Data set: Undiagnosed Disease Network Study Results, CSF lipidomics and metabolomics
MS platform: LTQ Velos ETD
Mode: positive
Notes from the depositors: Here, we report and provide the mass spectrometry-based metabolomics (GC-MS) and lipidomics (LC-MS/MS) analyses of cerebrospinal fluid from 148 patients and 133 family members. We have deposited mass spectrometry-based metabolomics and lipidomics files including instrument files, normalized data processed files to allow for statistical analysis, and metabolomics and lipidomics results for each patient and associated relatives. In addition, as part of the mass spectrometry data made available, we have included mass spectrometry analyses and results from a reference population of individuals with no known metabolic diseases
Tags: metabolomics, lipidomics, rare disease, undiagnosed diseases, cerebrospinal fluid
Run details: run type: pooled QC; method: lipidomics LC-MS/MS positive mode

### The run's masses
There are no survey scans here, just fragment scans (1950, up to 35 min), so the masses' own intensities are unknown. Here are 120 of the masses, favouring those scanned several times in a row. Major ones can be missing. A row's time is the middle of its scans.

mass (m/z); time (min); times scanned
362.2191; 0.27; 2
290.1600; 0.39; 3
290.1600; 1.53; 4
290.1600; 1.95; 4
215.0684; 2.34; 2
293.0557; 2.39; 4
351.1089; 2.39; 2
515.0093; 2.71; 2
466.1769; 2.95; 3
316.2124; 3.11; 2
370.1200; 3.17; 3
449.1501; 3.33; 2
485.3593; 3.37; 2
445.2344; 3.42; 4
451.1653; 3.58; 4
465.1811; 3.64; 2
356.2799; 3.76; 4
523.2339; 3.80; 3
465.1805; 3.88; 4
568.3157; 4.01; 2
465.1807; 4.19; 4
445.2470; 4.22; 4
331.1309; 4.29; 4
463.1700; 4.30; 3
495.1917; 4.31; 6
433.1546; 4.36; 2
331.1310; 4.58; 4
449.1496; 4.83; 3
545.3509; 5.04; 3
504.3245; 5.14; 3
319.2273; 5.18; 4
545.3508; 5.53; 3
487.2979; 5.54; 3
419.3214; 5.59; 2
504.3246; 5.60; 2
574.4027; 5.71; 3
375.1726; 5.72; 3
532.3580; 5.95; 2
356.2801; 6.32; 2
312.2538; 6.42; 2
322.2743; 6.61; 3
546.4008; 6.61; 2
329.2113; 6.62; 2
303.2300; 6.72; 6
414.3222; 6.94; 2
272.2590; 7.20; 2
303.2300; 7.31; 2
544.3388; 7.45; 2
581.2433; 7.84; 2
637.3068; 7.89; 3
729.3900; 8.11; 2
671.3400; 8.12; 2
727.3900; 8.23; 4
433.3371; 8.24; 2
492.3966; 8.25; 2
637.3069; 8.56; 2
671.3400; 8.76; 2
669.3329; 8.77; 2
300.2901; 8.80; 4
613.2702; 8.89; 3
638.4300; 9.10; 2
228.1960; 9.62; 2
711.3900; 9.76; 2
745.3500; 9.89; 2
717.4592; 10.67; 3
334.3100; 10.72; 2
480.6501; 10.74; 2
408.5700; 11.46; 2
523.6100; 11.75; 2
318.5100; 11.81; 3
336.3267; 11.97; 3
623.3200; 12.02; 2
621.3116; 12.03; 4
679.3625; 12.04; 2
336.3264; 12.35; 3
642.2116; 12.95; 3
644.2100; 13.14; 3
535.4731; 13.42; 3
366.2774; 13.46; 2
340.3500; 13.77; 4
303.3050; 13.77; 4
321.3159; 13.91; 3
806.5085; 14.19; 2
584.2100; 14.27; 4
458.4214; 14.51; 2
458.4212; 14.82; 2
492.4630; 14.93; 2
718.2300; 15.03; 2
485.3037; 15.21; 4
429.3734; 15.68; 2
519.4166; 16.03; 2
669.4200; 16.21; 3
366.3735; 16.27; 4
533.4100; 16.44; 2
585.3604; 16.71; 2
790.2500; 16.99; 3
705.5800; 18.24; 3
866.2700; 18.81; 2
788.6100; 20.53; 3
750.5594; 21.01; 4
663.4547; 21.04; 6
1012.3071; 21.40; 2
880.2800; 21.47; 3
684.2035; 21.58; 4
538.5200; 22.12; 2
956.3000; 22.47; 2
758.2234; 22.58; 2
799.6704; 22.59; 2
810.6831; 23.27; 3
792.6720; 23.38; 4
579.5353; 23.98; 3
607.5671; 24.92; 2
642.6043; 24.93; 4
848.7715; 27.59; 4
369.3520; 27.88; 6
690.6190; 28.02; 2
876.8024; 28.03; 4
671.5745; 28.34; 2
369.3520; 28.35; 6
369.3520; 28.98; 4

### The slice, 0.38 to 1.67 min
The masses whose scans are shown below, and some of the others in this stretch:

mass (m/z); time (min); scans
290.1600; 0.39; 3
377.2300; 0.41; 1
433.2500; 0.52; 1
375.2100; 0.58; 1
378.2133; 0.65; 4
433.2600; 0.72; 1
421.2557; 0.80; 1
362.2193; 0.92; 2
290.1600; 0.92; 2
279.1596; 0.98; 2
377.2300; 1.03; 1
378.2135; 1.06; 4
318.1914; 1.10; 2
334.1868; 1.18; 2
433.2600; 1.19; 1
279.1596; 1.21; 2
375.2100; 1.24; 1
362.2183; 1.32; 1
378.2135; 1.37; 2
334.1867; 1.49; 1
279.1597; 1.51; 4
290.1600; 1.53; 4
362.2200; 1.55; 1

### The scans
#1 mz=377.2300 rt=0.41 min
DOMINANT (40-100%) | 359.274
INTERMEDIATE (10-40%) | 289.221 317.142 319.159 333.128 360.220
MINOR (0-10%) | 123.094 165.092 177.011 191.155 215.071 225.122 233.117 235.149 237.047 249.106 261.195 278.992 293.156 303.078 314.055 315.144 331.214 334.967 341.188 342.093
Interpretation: Ion formula probably C20H34NaO5+. This scan alone may not settle the call. Some main peaks are unassigned, so the spectrum may be mixed.

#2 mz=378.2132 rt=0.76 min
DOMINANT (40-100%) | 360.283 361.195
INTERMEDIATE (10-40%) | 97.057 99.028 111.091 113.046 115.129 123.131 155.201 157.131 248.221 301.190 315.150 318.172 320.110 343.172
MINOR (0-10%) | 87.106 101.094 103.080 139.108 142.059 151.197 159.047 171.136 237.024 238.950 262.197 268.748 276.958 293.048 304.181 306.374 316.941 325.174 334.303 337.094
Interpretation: Ion formula probably C17H32NO8+. This scan alone may not settle the call.

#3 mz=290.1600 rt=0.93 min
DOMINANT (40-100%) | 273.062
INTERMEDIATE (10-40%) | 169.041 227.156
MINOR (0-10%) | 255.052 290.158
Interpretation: Ion formula C13H24NO6+; adduct and structure open. This scan alone may not settle the call. Some main peaks are unassigned, so the spectrum may be mixed.

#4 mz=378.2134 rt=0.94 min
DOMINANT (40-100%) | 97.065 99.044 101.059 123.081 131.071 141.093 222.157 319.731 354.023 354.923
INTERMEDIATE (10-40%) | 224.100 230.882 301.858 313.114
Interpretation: Ion formula C17H32NO8+; adduct and structure open. This scan alone may not settle the call.

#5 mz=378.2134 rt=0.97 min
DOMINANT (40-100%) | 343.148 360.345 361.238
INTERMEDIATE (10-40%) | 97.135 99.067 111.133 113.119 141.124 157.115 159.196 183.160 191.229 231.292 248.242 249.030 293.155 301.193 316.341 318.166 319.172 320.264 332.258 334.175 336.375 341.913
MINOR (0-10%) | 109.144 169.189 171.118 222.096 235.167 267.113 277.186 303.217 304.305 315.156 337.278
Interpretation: Ion formula probably C17H32NO8+. This scan alone may not settle the call.

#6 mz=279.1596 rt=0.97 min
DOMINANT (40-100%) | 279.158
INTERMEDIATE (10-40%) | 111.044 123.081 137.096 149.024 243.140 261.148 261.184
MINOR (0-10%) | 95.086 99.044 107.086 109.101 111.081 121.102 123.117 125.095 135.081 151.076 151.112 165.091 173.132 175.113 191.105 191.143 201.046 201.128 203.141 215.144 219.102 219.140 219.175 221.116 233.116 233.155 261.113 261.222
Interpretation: Ion C16H23O4+, likely [M+H]+ of C16H22O4; structure open. (p = 0.89).
Peak formulas, by exact mass:
m/z 95.086 C7H11+
m/z 99.044 C5H7O2+
m/z 107.086 C8H11+
m/z 109.101 C8H13+
m/z 111.044 C6H7O2+
m/z 111.081 C7H11O+
m/z 121.102 C9H13+
m/z 123.081 C8H11O+
m/z 123.117 C9H15+
m/z 125.095 C8H13O+
m/z 135.081 C9H11O+
m/z 137.096 C9H13O+
m/z 149.024 C8H5O3+
m/z 151.076 C9H11O2+
m/z 151.112 C10H15O+
m/z 165.091 C10H13O2+
m/z 175.113 C12H15O+
m/z 191.143 C13H19O+ (loss of C3H4O3)
m/z 201.128 C14H17O+ (loss of C2H6O3)
m/z 215.144 C15H19O+ (loss of CH2O2 + H2O)
m/z 219.102 C13H15O3+ (loss of C3H8O)
m/z 243.140 C16H19O2+ (loss of 2 H2O)
m/z 261.148 C16H21O3+ (loss of H2O)
m/z 279.158 C16H23O4+ (precursor)

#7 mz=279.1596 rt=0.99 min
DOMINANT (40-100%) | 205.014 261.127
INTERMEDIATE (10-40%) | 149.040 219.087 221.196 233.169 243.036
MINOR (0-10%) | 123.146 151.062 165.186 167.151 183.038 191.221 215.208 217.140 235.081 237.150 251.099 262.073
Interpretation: Ion formula C16H23O4+; adduct and structure open. This scan alone may not settle the call. Some main peaks are unassigned, so the spectrum may be mixed.

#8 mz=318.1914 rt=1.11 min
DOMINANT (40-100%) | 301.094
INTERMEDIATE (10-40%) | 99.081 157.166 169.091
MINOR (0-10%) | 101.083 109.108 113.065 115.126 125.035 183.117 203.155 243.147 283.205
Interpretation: Ion formula C15H28NO6+; adduct and structure open. This scan alone may not settle the call. Some main peaks are unassigned, so the spectrum may be mixed.

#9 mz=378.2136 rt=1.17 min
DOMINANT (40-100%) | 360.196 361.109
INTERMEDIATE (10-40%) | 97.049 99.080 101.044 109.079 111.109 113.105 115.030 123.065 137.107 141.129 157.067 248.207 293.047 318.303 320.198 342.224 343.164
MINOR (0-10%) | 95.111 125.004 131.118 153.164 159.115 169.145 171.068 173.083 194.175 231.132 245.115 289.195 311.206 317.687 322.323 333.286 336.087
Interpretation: By mass alone: 169.145 C8H17N4+, 153.164 C11H21+. No formula scored well. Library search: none.

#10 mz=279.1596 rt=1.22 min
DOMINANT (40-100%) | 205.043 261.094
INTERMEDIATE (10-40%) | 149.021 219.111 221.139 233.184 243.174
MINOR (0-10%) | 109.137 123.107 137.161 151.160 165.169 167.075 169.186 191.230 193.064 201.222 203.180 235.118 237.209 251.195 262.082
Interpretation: Ion formula probably C16H23O4+. Some main peaks are unassigned, so the spectrum may be mixed.

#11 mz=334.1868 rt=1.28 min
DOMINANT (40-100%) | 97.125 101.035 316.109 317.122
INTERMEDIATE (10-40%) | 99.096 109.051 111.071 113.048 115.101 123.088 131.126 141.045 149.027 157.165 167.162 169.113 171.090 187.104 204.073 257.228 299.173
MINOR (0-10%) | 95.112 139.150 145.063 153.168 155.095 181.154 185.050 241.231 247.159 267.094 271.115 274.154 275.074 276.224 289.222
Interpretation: By mass alone: 141.045 C9H5N2+, 109.051 C4H5N4+, 101.035 C3H5N2O2+. No formula scored well. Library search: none.

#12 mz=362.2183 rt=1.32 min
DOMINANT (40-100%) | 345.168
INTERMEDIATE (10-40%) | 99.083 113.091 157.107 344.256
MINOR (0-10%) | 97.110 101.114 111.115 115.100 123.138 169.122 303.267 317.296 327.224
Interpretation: Ion formula C17H32NO7+; adduct and structure open. This scan alone may not settle the call. Some main peaks are unassigned, so the spectrum may be mixed.

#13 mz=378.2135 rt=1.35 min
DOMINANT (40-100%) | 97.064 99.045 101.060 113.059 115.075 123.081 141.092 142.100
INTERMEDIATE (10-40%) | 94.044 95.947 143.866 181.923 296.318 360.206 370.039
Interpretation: Ion formula probably C17H32NO8+. This scan alone may not settle the call. (p = 0.64).
Peak formulas, by exact mass:
m/z 97.064 C6H9O+
m/z 99.045 C5H7O2+
m/z 101.060 C5H9O2+
m/z 113.059 C6H9O2+
m/z 115.075 C6H11O2+
m/z 123.081 C8H11O+
m/z 141.092 C8H13O2+

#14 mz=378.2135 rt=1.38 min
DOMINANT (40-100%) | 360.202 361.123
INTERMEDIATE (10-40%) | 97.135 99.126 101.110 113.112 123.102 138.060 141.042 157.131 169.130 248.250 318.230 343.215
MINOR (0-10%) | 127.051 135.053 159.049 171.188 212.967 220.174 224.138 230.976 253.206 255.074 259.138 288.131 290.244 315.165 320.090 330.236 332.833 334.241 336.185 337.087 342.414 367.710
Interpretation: Ion formula probably C17H32NO8+. This scan alone may not settle the call.

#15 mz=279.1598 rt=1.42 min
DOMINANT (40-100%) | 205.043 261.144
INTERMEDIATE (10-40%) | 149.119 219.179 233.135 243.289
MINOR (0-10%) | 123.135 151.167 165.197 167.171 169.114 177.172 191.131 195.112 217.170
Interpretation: Ion formula C16H23O4+; adduct and structure open. This scan alone may not settle the call. Some main peaks are unassigned, so the spectrum may be mixed.

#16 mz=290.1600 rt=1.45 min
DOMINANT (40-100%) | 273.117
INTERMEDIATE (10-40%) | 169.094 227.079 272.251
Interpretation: Ion formula probably C13H24NO6+. This scan alone may not settle the call. Some main peaks are unassigned, so the spectrum may be mixed.

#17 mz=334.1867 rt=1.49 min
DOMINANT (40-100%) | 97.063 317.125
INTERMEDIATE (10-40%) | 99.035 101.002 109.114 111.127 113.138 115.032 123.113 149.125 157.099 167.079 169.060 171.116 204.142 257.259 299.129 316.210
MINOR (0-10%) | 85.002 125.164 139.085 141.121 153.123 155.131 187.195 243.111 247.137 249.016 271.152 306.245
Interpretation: Ion formula probably C15H28NO7+. This scan alone may not settle the call. Some main peaks are unassigned, so the spectrum may be mixed.

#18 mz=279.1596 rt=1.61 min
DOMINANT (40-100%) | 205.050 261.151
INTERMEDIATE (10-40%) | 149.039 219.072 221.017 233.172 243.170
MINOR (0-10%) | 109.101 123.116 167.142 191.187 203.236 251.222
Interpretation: Ion formula C16H23O4+; adduct and structure open. This scan alone may not settle the call.

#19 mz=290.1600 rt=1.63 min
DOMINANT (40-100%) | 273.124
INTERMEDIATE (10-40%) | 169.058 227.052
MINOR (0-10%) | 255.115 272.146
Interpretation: Ion formula C13H24NO6+; adduct and structure open. This scan alone may not settle the call. Some main peaks are unassigned, so the spectrum may be mixed.

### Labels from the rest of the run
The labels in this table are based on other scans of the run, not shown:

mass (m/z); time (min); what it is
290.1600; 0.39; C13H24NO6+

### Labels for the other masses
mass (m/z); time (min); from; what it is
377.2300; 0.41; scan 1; tentatively C20H34NaO5+ (the spectrum may be mixed)
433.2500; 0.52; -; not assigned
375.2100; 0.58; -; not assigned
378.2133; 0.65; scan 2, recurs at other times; tentatively C17H32NO8+ (perhaps background, or a peak's tail)
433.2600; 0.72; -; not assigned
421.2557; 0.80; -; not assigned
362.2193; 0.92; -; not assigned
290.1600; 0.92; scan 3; probably C13H24NO6+ (the spectrum may be mixed)
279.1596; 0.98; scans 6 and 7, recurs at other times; probably C16H22O4 [M+H]+ (perhaps background, or a peak's tail)
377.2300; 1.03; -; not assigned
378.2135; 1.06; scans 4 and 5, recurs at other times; probably C17H32NO8+ (perhaps background, or a peak's tail)
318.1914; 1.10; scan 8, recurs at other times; probably C15H28NO6+ (the spectrum may be mixed) (perhaps background, or a peak's tail)
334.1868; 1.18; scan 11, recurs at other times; not assigned (perhaps background, or a peak's tail)
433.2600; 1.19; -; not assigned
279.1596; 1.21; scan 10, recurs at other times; tentatively C16H23O4+ (the spectrum may be mixed) (perhaps background, or a peak's tail)
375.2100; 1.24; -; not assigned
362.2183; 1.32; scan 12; probably C17H32NO7+ (the spectrum may be mixed)
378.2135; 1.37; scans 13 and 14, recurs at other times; tentatively C17H32NO8+ (perhaps background, or a peak's tail)
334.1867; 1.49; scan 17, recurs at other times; tentatively C15H28NO7+ (the spectrum may be mixed) (perhaps background, or a peak's tail)
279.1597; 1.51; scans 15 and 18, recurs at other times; probably C16H23O4+ (the spectrum may be mixed) (perhaps background, or a peak's tail)
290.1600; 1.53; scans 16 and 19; tentatively C13H24NO6+ (the spectrum may be mixed)
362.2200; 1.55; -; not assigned